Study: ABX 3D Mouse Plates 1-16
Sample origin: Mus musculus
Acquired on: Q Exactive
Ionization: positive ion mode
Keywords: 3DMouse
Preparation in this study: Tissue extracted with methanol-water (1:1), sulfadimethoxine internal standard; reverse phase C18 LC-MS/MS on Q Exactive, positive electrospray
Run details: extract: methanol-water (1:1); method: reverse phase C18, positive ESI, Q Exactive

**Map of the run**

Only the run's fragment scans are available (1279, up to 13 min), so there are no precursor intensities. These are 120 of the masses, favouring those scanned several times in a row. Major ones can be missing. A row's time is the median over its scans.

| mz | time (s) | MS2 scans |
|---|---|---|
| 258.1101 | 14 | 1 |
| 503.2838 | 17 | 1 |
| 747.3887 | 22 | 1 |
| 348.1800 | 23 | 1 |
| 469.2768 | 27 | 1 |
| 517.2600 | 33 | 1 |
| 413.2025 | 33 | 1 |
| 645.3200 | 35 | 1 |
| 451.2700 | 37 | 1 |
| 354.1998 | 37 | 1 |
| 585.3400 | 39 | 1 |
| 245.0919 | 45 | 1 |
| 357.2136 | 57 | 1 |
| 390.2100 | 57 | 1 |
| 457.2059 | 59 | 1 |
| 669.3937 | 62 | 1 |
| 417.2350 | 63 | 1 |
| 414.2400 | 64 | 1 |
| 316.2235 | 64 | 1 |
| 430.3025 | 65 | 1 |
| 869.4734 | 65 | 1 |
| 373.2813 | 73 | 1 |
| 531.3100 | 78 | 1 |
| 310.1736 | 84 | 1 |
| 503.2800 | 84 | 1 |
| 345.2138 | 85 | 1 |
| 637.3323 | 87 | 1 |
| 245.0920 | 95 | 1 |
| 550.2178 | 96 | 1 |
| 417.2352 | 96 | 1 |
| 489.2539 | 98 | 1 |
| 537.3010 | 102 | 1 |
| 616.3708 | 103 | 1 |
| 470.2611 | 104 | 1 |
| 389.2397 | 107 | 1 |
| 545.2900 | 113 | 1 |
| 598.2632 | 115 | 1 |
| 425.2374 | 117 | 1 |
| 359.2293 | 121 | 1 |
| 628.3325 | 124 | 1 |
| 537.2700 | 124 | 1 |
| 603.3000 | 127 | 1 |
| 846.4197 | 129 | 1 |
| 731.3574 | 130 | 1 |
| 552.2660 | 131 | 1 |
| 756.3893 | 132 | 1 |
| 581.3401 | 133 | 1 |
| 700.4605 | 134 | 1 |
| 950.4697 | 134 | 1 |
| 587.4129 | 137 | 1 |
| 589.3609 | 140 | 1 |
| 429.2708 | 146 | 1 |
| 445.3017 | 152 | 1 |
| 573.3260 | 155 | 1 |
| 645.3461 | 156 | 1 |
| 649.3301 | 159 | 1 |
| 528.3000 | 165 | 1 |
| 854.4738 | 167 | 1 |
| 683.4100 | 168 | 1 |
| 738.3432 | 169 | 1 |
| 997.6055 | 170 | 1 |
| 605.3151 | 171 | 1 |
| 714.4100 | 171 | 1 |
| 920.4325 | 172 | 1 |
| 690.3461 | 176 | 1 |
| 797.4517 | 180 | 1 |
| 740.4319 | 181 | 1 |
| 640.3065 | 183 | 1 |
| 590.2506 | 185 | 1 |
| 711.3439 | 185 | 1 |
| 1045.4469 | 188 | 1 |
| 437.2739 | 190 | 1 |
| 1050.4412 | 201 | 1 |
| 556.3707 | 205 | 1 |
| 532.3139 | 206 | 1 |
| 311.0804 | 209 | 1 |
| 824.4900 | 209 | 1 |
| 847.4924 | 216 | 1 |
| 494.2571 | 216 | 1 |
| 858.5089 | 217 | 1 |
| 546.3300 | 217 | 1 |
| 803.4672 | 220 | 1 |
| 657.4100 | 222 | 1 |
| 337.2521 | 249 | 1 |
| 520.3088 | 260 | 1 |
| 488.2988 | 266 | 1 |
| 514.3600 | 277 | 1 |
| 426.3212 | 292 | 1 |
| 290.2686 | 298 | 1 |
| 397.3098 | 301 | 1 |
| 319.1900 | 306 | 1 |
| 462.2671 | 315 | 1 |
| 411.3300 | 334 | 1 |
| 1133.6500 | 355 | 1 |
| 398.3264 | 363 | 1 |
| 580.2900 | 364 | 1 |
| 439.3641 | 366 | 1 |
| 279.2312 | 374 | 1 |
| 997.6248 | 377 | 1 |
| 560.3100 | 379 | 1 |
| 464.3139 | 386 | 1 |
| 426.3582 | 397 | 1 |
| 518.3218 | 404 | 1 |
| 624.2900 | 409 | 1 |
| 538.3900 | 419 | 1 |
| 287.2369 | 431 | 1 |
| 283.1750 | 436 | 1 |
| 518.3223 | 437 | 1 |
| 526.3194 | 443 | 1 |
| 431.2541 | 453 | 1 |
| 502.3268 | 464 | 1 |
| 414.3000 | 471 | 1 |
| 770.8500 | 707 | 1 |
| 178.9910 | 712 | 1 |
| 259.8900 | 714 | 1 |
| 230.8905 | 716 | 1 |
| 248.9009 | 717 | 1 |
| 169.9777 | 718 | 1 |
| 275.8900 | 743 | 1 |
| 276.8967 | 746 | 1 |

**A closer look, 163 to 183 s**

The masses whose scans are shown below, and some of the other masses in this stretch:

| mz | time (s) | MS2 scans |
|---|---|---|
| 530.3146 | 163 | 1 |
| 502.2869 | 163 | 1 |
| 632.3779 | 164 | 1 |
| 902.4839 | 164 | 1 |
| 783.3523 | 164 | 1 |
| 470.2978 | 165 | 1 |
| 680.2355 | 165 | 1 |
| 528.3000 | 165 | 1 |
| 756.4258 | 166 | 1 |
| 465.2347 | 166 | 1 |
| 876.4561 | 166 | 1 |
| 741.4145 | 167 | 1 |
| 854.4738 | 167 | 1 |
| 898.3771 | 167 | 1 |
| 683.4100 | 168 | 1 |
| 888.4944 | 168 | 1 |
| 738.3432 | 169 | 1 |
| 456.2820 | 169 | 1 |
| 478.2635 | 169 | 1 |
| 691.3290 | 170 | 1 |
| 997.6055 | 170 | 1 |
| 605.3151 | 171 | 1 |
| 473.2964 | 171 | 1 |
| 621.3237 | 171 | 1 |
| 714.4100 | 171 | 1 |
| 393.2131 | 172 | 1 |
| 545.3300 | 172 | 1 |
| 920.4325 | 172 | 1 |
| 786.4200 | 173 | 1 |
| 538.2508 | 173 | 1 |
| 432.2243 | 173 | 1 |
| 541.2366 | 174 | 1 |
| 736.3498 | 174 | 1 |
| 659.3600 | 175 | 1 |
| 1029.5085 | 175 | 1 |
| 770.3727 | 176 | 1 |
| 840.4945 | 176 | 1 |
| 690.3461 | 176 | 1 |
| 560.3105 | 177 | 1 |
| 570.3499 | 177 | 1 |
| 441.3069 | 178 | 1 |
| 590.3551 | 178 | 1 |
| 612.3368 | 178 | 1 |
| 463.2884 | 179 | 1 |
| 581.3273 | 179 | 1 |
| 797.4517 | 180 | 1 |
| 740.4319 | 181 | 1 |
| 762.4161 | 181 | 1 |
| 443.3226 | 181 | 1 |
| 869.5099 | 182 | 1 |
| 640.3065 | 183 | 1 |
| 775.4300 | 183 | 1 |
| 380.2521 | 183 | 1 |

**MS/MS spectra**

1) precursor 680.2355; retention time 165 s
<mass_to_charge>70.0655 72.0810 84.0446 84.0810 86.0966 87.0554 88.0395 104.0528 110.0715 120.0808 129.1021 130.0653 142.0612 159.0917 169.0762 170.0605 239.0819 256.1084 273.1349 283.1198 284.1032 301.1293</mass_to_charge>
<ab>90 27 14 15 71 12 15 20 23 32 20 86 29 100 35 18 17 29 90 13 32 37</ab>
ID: Likely formula C28H37N7O11S ([M+H]+, ion C28H38N7O11S+). Estimated probability 0.93.
Assigned peaks: 159.0917: C10H11N2+; 142.0612: C5H8N3O2+; 130.0653: C9H8N+; 120.0808: C8H10N+; 110.0715: C5H8N3+; 104.0528: C4H10NS+; 88.0395: C3H6NO2+; 87.0554: C3H7N2O+; 86.0966: C5H12N+; 84.0810: C5H10N+; 84.0446: C4H6NO+; 72.0810: C4H10N+; 70.0655: C4H8N+
Structure candidates for C28H37N7O11S [M+H]+, most likely first: CSCCC(NC(=O)C(CC(=O)O)NC(=O)C(CC(=O)O)NC(=O)C(Cc1c[nH]c2ccccc12)NC(=O)C(N)CC(N)=O)C(=O)O, p=0.51; something else, p=0.49

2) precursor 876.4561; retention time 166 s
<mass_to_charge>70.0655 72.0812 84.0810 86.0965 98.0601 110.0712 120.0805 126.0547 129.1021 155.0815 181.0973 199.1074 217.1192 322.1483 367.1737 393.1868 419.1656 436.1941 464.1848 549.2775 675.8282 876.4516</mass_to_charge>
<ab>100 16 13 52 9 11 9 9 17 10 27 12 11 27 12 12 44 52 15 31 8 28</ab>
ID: Likely formula C37H63N11O12 ([M+Na]+, ion C37H63N11NaO12+). This ion alone may not settle the call. Estimated probability 0.83.
Assigned peaks: 876.4516: precursor; 199.1074: C9H15N2O3+; 181.0973: C9H13N2O2+; 155.0815: C7H11N2O2+; 126.0547: C6H8NO2+; 120.0805: C8H10N+; 110.0712: C5H8N3+; 98.0601: C5H8NO+; 86.0965: C5H12N+; 84.0810: C5H10N+; 72.0812: C4H10N+; 70.0655: C4H8N+

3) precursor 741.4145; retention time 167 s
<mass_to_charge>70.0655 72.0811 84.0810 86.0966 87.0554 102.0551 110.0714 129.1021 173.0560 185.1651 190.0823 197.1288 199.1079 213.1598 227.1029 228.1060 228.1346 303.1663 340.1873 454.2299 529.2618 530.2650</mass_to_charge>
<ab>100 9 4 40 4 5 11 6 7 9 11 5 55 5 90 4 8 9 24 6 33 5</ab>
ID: Likely formula C33H56N8O11 ([M+H]+, ion C33H57N8O11+). Estimated probability 0.75. Likely class: Polypeptides.
Assigned peaks: 529.2618: C22H37N6O9+; 303.1663: C12H23N4O5+; 228.1346: C10H18N3O3+; 227.1029: C10H15N2O4+; 213.1598: C11H21N2O2+; 199.1079: C9H15N2O3+; 197.1288: C10H17N2O2+; 190.0823: C6H12N3O4+; 185.1651: C10H21N2O+; 173.0560: C6H9N2O4+; 110.0714: C5H8N3+; 102.0551: C4H8NO2+; 86.0966: C5H12N+; 84.0810: C5H10N+; 72.0811: C4H10N+; 70.0655: C4H8N+

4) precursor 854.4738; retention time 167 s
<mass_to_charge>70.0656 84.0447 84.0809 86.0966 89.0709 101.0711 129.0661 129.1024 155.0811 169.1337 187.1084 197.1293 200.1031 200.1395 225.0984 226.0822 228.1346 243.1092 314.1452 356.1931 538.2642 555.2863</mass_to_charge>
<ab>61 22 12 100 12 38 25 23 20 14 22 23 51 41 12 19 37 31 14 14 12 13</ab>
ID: Appears at about the same time as scan 2, and together they fit one molecule, C37H63N11O12, as [M+Na]+ there and [M+H]+ here. That would make the ion C37H64N11O12+.
Assigned peaks: 243.1092: C9H15N4O4+; 228.1346: C10H18N3O3+; 226.0822: C9H12N3O4+; 225.0984: C9H13N4O3+; 200.1395: C9H18N3O2+; 200.1031: C8H14N3O3+; 197.1293: C10H17N2O2+; 187.1084: C8H15N2O3+; 169.1337: C9H17N2O+; 155.0811: C7H11N2O2+; 129.0661: C5H9N2O2+; 101.0711: C4H9N2O+; 89.0709: C3H9N2O+; 86.0966: C5H12N+; 84.0809: C5H10N+; 84.0447: C4H6NO+; 70.0656: C4H8N+

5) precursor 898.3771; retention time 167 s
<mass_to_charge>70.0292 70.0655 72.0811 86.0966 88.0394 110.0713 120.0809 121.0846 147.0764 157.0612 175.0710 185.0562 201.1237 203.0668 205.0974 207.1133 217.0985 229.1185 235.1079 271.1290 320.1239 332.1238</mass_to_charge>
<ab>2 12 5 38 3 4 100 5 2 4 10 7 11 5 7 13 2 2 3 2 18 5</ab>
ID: Fragments with one fitting formula: 120.0809 C8H10N+, 86.0966 C5H12N+, 70.0655 C4H8N+.

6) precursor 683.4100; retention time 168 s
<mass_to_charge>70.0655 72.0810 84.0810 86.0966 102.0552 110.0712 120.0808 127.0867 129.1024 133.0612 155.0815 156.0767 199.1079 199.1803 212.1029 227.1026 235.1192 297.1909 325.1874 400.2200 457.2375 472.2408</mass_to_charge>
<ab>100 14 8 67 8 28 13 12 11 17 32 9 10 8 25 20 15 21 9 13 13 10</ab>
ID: Fragments with one fitting formula: 156.0767 C6H10N3O2+, 155.0815 C7H11N2O2+, 127.0867 C6H11N2O+, 120.0808 C8H10N+, 110.0712 C5H8N3+, 102.0552 C4H8NO2+, 86.0966 C5H12N+, 84.0810 C5H10N+, 72.0810 C4H10N+, 70.0655 C4H8N+.

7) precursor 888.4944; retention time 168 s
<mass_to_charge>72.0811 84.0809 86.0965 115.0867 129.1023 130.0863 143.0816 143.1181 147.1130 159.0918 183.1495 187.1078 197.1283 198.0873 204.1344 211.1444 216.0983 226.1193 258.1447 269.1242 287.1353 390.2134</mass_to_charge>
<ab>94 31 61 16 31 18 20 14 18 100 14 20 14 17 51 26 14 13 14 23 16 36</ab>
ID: Ion formula probably C41H66N11O11+. Estimated probability 0.65.
Assigned peaks: 287.1353: C11H19N4O5+; 258.1447: C11H20N3O4+; 226.1193: C10H16N3O3+; 216.0983: C8H14N3O4+; 211.1444: C11H19N2O2+; 204.1344: C8H18N3O3+; 198.0873: C8H12N3O3+; 197.1283: C10H17N2O2+; 187.1078: C8H15N2O3+; 183.1495: C10H19N2O+; 159.0918: C10H11N2+; 147.1130: C6H15N2O2+; 143.1181: C7H15N2O+; 143.0816: C6H11N2O2+; 130.0863: C6H12NO2+; 115.0867: C5H11N2O+; 86.0965: C5H12N+; 84.0809: C5H10N+; 72.0811: C4H10N+

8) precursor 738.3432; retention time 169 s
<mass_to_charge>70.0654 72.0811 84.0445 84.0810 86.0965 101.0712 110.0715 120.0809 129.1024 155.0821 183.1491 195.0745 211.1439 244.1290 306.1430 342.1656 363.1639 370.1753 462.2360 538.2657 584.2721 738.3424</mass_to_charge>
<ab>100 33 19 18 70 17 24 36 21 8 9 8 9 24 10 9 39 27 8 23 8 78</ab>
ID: Ion formula probably C34H49N7NaO10+. This ion alone may not settle the call. Estimated probability 0.69.
Assigned peaks: 738.3424: precursor; 211.1439: C11H19N2O2+; 195.0745: C7H12N2NaO3+; 183.1491: C10H19N2O+; 155.0821: C7H11N2O2+; 120.0809: C8H10N+; 110.0715: C5H8N3+; 101.0712: C4H9N2O+; 86.0965: C5H12N+; 84.0810: C5H10N+; 84.0445: C4H6NO+; 72.0811: C4H10N+; 70.0654: C4H8N+

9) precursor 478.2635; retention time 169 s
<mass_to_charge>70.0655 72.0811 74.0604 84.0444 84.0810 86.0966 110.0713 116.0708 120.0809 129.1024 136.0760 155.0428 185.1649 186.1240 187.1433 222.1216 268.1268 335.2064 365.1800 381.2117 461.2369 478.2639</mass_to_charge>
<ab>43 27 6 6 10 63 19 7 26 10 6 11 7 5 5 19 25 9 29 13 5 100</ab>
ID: Likely formula C21H37N5O6 ([M+Na]+, ion C21H37N5NaO6+). This scan alone may not settle the call. Estimated probability 0.92.
Assigned peaks: 478.2639: precursor; 461.2369: C21H34N4NaO6+; 381.2117: C16H30N4NaO5+; 365.1800: C15H26N4NaO5+; 335.2064: C15H28N4NaO3+; 268.1268: C10H19N3NaO4+; 222.1216: C9H17N3NaO2+; 186.1240: C8H16N3O2+; 185.1649: C10H21N2O+; 155.0428: C4H8N2NaO3+; 136.0760: C8H10NO+; 120.0809: C8H10N+; 116.0708: C5H10NO2+; 110.0713: C5H8N3+; 86.0966: C5H12N+; 84.0810: C5H10N+; 84.0444: C4H6NO+; 74.0604: C3H8NO+; 72.0811: C4H10N+; 70.0655: C4H8N+

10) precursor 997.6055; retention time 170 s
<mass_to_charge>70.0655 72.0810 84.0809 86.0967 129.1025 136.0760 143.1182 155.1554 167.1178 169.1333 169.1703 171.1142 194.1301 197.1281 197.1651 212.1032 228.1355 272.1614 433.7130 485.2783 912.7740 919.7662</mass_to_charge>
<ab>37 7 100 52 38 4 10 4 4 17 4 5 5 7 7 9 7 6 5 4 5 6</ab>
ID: Ion formula probably C45H81N12O13+. Estimated probability 0.57.
Assigned peaks: 212.1032: C9H14N3O3+; 197.1651: C11H21N2O+; 197.1281: C10H17N2O2+; 169.1703: C10H21N2+; 169.1333: C9H17N2O+; 167.1178: C9H15N2O+; 155.1554: C9H19N2+; 143.1182: C7H15N2O+; 136.0760: C8H10NO+; 86.0967: C5H12N+; 84.0809: C5H10N+; 72.0810: C4H10N+; 70.0655: C4H8N+

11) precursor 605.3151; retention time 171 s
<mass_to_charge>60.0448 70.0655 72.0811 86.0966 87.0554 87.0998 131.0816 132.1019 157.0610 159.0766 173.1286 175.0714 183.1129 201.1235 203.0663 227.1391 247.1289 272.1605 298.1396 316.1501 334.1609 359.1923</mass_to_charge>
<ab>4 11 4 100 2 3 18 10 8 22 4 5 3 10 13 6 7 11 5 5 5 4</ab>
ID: Likely formula C25H44N6O11 ([M+H]+, ion C25H45N6O11+). Estimated probability 0.80.
Assigned peaks: 334.1609: C13H24N3O7+; 316.1501: C13H22N3O6+; 298.1396: C13H20N3O5+; 272.1605: C12H22N3O4+; 247.1289: C10H19N2O5+; 227.1391: C11H19N2O3+; 203.0663: C7H11N2O5+; 201.1235: C9H17N2O3+; 175.0714: C6H11N2O4+; 159.0766: C6H11N2O3+; 157.0610: C6H9N2O3+; 132.1019: C6H14NO2+; 131.0816: C5H11N2O2+; 86.0966: C5H12N+; 72.0811: C4H10N+; 70.0655: C4H8N+

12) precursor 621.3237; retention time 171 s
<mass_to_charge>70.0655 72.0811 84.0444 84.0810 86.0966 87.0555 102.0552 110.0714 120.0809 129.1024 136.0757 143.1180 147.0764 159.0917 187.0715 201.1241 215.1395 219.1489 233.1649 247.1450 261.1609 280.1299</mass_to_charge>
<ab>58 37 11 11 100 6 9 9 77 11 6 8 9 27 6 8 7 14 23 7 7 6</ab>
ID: Ion formula probably C29H45N6O9+. Estimated probability 0.57.
Assigned peaks: 280.1299: C13H18N3O4+; 261.1609: C15H21N2O2+; 247.1450: C14H19N2O2+; 233.1649: C14H21N2O+; 219.1489: C13H19N2O+; 215.1395: C10H19N2O3+; 201.1241: C9H17N2O3+; 187.0715: C7H11N2O4+; 159.0917: C10H11N2+; 147.0764: C5H11N2O3+; 143.1180: C7H15N2O+; 136.0757: C8H10NO+; 120.0809: C8H10N+; 110.0714: C5H8N3+; 102.0552: C4H8NO2+; 87.0555: C3H7N2O+; 86.0966: C5H12N+; 84.0810: C5H10N+; 84.0444: C4H6NO+; 72.0811: C4H10N+; 70.0655: C4H8N+

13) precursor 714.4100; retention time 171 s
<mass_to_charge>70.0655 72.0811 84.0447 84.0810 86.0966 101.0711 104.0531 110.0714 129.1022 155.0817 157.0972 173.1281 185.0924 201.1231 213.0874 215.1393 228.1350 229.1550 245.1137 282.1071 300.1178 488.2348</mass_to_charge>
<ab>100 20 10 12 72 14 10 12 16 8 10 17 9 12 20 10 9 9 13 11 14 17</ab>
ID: Tentative formulas, best first: C34H60N5O9S+ 0.08. Fragments with one fitting formula: 157.0972 C7H13N2O2+, 155.0817 C7H11N2O2+, 110.0714 C5H8N3+, 101.0711 C4H9N2O+, 86.0966 C5H12N+, 84.0810 C5H10N+, 84.0447 C4H6NO+, 72.0811 C4H10N+, 70.0655 C4H8N+.

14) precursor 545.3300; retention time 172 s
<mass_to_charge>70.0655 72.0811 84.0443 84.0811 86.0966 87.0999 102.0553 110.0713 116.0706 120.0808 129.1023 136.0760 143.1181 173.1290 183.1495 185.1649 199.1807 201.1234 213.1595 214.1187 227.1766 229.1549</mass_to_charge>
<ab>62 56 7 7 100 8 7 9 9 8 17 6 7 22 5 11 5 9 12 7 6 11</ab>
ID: Likely formula C24H44N6O8 ([M+H]+, ion C24H45N6O8+). This scan alone may not settle the call. Estimated probability 0.85.
Assigned peaks: 229.1549: C11H21N2O3+; 227.1766: C12H23N2O2+; 214.1187: C9H16N3O3+; 213.1595: C11H21N2O2+; 201.1234: C9H17N2O3+; 199.1807: C11H23N2O+; 185.1649: C10H21N2O+; 183.1495: C10H19N2O+; 173.1290: C8H17N2O2+; 143.1181: C7H15N2O+; 136.0760: C8H10NO+; 120.0808: C8H10N+; 116.0706: C5H10NO2+; 110.0713: C5H8N3+; 102.0553: C4H8NO2+; 86.0966: C5H12N+; 84.0811: C5H10N+; 84.0443: C4H6NO+; 72.0811: C4H10N+; 70.0655: C4H8N+

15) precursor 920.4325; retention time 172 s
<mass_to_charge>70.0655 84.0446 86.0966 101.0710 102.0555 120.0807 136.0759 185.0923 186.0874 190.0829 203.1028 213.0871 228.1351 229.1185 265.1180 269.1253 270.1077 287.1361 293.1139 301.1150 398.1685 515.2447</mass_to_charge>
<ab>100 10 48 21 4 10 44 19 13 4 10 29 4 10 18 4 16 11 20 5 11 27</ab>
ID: Likely formula C41H61N9O15 ([M+H]+, ion C41H62N9O15+). Estimated probability 0.90.
Assigned peaks: 265.1180: C13H17N2O4+; 229.1185: C10H17N2O4+; 228.1351: C10H18N3O3+; 213.0871: C9H13N2O4+; 203.1028: C8H15N2O4+; 186.0874: C7H12N3O3+; 185.0923: C8H13N2O3+; 136.0759: C8H10NO+; 120.0807: C8H10N+; 102.0555: C4H8NO2+; 101.0710: C4H9N2O+; 86.0966: C5H12N+; 84.0446: C4H6NO+; 70.0655: C4H8N+

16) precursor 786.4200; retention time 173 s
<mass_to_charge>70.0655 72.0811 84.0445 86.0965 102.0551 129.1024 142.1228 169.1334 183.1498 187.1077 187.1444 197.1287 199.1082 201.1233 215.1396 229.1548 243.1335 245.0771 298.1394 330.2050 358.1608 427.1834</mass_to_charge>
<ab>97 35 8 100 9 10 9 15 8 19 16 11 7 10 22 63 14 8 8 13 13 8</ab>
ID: Fragments with one fitting formula: 142.1228 C8H16NO+, 102.0551 C4H8NO2+, 86.0965 C5H12N+, 84.0445 C4H6NO+, 72.0811 C4H10N+, 70.0655 C4H8N+.

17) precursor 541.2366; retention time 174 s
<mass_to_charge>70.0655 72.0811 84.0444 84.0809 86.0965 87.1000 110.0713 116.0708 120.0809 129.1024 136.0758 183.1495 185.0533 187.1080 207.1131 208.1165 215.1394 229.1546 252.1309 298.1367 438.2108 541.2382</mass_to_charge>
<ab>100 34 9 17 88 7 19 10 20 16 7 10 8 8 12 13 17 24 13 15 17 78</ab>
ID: Ion formula probably C24H34N6NaO7+. This ion alone may not settle the call. Estimated probability 0.63.
Assigned peaks: 541.2382: precursor; 438.2108: C21H29N5NaO4+; 252.1309: C7H18N5O5+; 229.1546: C11H21N2O3+; 215.1394: C10H19N2O3+; 208.1165: C7H15N5NaO+; 207.1131: C11H15N2O2+; 187.1080: C8H15N2O3+; 185.0533: C5H10N2NaO4+; 183.1495: C10H19N2O+; 136.0758: C8H10NO+; 120.0809: C8H10N+; 116.0708: C5H10NO2+; 110.0713: C5H8N3+; 86.0965: C5H12N+; 84.0809: C5H10N+; 84.0444: C4H6NO+; 72.0811: C4H10N+; 70.0655: C4H8N+

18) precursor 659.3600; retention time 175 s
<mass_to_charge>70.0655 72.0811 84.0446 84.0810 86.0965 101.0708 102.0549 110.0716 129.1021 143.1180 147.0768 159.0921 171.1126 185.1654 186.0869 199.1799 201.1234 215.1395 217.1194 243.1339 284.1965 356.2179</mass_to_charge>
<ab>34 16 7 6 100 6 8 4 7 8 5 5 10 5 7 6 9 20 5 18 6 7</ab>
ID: Likely formula C29H50N6O11 ([M+H]+, ion C29H51N6O11+). Estimated probability 0.97.
Assigned peaks: 356.2179: C17H30N3O5+; 284.1965: C14H26N3O3+; 243.1339: C11H19N2O4+; 215.1395: C10H19N2O3+; 201.1234: C9H17N2O3+; 199.1799: C11H23N2O+; 186.0869: C7H12N3O3+; 185.1654: C10H21N2O+; 171.1126: C8H15N2O2+; 159.0921: C10H11N2+; 147.0768: C5H11N2O3+; 143.1180: C7H15N2O+; 110.0716: C5H8N3+; 102.0549: C4H8NO2+; 101.0708: C4H9N2O+; 86.0965: C5H12N+; 84.0810: C5H10N+; 84.0446: C4H6NO+; 72.0811: C4H10N+; 70.0655: C4H8N+

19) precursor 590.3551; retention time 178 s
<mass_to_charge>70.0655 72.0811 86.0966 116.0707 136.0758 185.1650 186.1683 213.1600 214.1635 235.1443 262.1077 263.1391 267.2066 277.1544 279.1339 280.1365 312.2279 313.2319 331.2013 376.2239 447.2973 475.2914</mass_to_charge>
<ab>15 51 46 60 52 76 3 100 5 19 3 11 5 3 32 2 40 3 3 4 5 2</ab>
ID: Tentatively CC(C)CC(N)C(=O)NC(C(=O)NC(C(=O)NC(Cc1ccc(O)cc1)C(=O)N1CCCC1C(=O)O)C(C)C)C(C)C or a related isomer (C30H47N5O7, [M+H]+). Estimated probability 0.51.
Assigned peaks: 447.2973: C24H39N4O4+; 376.2239: C20H30N3O4+; 312.2279: C16H30N3O3+; 279.1339: C14H19N2O4+; 267.2066: C15H27N2O2+; 263.1391: C14H19N2O3+; 235.1443: C13H19N2O2+; 213.1600: C11H21N2O2+; 185.1650: C10H21N2O+; 136.0758: C8H10NO+; 116.0707: C5H10NO2+; 86.0966: C5H12N+; 72.0811: C4H10N+; 70.0655: C4H8N+
Structure candidates for C30H47N5O7 [M+H]+, most likely first: CC(C)CC(N)C(=O)NC(C(=O)NC(C(=O)NC(Cc1ccc(O)cc1)C(=O)N1CCCC1C(=O)O)C(C)C)C(C)C, p=0.40; CC(C)CC(NC(=O)C(N)C(C)C)C(=O)NC(C(=O)NC(Cc1ccc(O)cc1)C(=O)N1CCCC1C(=O)O)C(C)C (in silico), p=0.03; something else, p=0.57

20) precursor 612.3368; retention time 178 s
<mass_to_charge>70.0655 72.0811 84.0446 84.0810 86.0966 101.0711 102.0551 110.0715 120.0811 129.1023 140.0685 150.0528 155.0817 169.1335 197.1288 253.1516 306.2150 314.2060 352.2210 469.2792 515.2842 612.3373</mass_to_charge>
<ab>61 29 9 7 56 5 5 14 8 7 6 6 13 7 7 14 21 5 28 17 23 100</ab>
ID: Elutes with scan 19, and together they fit one molecule, C30H47N5O7, as [M+H]+ there and [M+Na]+ here. From this scan alone: Fragments with one fitting formula: 169.1335 C9H17N2O+, 155.0817 C7H11N2O2+, 120.0811 C8H10N+, 110.0715 C5H8N3+, 102.0551 C4H8NO2+, 101.0711 C4H9N2O+, 86.0966 C5H12N+, 84.0810 C5H10N+, 84.0446 C4H6NO+, 72.0811 C4H10N+, 70.0655 C4H8N+.

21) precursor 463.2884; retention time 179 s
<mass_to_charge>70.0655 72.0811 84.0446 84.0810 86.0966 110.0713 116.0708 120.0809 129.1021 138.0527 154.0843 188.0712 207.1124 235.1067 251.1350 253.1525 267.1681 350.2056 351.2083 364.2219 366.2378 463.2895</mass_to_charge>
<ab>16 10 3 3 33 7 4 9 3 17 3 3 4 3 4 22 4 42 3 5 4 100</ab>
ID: Likely formula C22H40N4O5 ([M+Na]+, ion C22H40N4NaO5+). Estimated probability 0.73.
Assigned peaks: 463.2895: precursor; 350.2056: C16H29N3NaO4+; 267.1681: C12H24N2NaO3+; 253.1525: C11H22N2NaO3+; 251.1350: C8H19N4O5+; 207.1124: C11H15N2O2+; 188.0712: C11H10NO2+; 154.0843: C6H13NNaO2+; 138.0527: C5H9NNaO2+; 120.0809: C8H10N+; 116.0708: C5H10NO2+; 110.0713: C5H8N3+; 86.0966: C5H12N+; 84.0810: C5H10N+; 84.0446: C4H6NO+; 72.0811: C4H10N+; 70.0655: C4H8N+

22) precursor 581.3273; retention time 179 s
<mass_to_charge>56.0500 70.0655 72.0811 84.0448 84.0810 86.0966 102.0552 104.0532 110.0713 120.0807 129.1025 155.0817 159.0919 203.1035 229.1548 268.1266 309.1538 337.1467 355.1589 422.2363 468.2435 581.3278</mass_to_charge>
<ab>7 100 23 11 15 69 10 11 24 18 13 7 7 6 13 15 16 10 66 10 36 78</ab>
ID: Fragments with one fitting formula: 159.0919 C10H11N2+, 155.0817 C7H11N2O2+, 120.0807 C8H10N+, 110.0713 C5H8N3+, 102.0552 C4H8NO2+, 86.0966 C5H12N+, 84.0810 C5H10N+, 84.0448 C4H6NO+, 72.0811 C4H10N+, 70.0655 C4H8N+, 56.0500 C3H6N+.

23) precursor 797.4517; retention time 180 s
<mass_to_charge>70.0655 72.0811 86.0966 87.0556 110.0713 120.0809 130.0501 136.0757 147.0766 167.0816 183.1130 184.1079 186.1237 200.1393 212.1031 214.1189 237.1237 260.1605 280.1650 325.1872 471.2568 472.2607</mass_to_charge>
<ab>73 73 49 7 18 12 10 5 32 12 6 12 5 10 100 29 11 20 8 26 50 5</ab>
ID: Likely formula C35H60N10O11 ([M+H]+, ion C35H61N10O11+). Estimated probability 0.77.
Assigned peaks: 280.1650: C14H22N3O3+; 260.1605: C11H22N3O4+; 237.1237: C12H17N2O3+; 214.1189: C9H16N3O3+; 212.1031: C9H14N3O3+; 200.1393: C9H18N3O2+; 186.1237: C8H16N3O2+; 184.1079: C8H14N3O2+; 183.1130: C9H15N2O2+; 167.0816: C8H11N2O2+; 147.0766: C5H11N2O3+; 136.0757: C8H10NO+; 130.0501: C5H8NO3+; 120.0809: C8H10N+; 110.0713: C5H8N3+; 87.0556: C3H7N2O+; 86.0966: C5H12N+; 72.0811: C4H10N+; 70.0655: C4H8N+

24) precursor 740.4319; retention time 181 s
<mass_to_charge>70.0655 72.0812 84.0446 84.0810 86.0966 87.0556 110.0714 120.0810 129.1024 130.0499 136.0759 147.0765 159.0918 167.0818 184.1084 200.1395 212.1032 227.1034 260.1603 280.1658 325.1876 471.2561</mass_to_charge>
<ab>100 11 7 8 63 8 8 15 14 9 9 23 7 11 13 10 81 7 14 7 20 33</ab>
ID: Fragments with one fitting formula: 167.0818 C8H11N2O2+, 159.0918 C10H11N2+, 147.0765 C5H11N2O3+, 136.0759 C8H10NO+, 130.0499 C5H8NO3+, 120.0810 C8H10N+, 110.0714 C5H8N3+, 87.0556 C3H7N2O+, 86.0966 C5H12N+, 84.0810 C5H10N+, 84.0446 C4H6NO+, 72.0812 C4H10N+, 70.0655 C4H8N+.

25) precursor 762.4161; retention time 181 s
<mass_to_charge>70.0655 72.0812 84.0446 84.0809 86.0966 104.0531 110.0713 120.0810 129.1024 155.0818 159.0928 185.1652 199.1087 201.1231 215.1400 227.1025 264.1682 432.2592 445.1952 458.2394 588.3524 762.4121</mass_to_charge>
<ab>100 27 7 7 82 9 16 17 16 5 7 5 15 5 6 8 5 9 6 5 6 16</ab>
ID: Fragments with one fitting formula: 155.0818 C7H11N2O2+, 120.0810 C8H10N+, 110.0713 C5H8N3+, 86.0966 C5H12N+, 84.0809 C5H10N+, 84.0446 C4H6NO+, 72.0812 C4H10N+, 70.0655 C4H8N+.

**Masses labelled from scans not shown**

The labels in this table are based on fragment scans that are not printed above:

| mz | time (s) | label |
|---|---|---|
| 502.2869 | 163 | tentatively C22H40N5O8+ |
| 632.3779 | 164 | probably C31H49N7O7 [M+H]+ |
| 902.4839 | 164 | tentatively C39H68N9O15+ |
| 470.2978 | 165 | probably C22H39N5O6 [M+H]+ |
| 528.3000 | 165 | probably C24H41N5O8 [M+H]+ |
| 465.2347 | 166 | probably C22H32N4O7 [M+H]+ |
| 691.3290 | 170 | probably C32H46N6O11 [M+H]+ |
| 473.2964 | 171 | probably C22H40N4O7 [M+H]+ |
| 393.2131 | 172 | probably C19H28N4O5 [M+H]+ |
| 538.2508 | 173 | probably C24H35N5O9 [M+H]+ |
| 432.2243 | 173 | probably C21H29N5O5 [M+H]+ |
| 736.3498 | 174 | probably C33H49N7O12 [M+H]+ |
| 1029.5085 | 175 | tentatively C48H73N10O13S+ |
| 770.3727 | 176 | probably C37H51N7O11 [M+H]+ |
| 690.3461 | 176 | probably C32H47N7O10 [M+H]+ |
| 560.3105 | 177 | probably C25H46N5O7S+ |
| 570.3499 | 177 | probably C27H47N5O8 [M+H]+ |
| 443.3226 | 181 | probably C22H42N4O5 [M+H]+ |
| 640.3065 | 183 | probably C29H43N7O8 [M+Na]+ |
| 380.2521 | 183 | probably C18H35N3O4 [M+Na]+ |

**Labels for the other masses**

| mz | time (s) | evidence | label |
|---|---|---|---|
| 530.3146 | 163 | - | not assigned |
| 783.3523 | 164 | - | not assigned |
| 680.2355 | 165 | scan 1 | probably C28H37N7O11S [M+H]+ |
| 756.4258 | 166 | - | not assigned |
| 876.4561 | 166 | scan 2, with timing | probably [M+Na]+ of the molecule that gives 854.4738 (C37H63N11O12) |
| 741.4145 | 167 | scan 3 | probably C33H56N8O11 [M+H]+ |
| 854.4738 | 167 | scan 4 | probably C37H63N11O12 [M+H]+ |
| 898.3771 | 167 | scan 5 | not assigned |
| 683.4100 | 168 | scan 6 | not assigned |
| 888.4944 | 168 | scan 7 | tentatively C41H66N11O11+ |
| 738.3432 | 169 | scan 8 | tentatively C34H49N7NaO10+ |
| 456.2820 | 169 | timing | probably [M+H]+ of the molecule that gives 478.2635 (C21H37N5O6) |
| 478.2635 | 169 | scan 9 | probably C21H37N5O6 [M+Na]+ |
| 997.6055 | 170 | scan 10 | tentatively C45H81N12O13+ |
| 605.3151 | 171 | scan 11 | probably C25H44N6O11 [M+H]+ |
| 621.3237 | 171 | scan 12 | tentatively C29H45N6O9+ |
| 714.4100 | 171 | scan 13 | not assigned |
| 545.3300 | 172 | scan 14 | probably C24H44N6O8 [M+H]+ |
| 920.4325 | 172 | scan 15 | probably C41H61N9O15 [M+H]+ |
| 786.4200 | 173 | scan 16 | not assigned |
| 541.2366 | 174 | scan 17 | tentatively C24H34N6NaO7+ |
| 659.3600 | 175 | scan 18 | probably C29H50N6O11 [M+H]+ |
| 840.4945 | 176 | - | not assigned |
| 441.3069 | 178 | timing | probably [M+H]+ of the molecule that gives 463.2884 (C22H40N4O5) |
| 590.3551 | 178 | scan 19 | tentatively CC(C)CC(N)C(=O)NC(C(=O)NC(C(=O)NC(Cc1ccc(O)cc1)C(=O)N1CCCC1C(=O)O)C(C)C)C(C)C or an isomer, C30H47N5O7 [M+H]+ |
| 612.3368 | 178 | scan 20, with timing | probably [M+Na]+ of the molecule that gives 590.3551 (C30H47N5O7) |
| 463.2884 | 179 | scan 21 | probably C22H40N4O5 [M+Na]+ |
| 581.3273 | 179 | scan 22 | not assigned |
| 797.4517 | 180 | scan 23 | probably C35H60N10O11 [M+H]+ |
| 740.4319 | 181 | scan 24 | not assigned |
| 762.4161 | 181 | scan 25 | not assigned |
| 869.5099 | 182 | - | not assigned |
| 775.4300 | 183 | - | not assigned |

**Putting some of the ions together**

- At 167 s, 2 masses probably come from one molecule, C37H63N11O12: 854.4738 [M+H]+ and 876.4561 [M+Na]+.
- At 169 s, 2 masses probably come from one molecule, C21H37N5O6: 478.2635 [M+Na]+ and 456.2820 [M+H]+.
- At 178 s, 2 masses probably come from one molecule, tentatively CC(C)CC(N)C(=O)NC(C(=O)NC(C(=O)NC(Cc1ccc(O)cc1)C(=O)N1CCCC1C(=O)O)C(C)C)C(C)C or an isomer (C30H47N5O7): 590.3551 [M+H]+ and 612.3368 [M+Na]+.
- At 179 s, 2 masses probably come from one molecule, C22H40N4O5: 463.2884 [M+Na]+ and 441.3069 [M+H]+.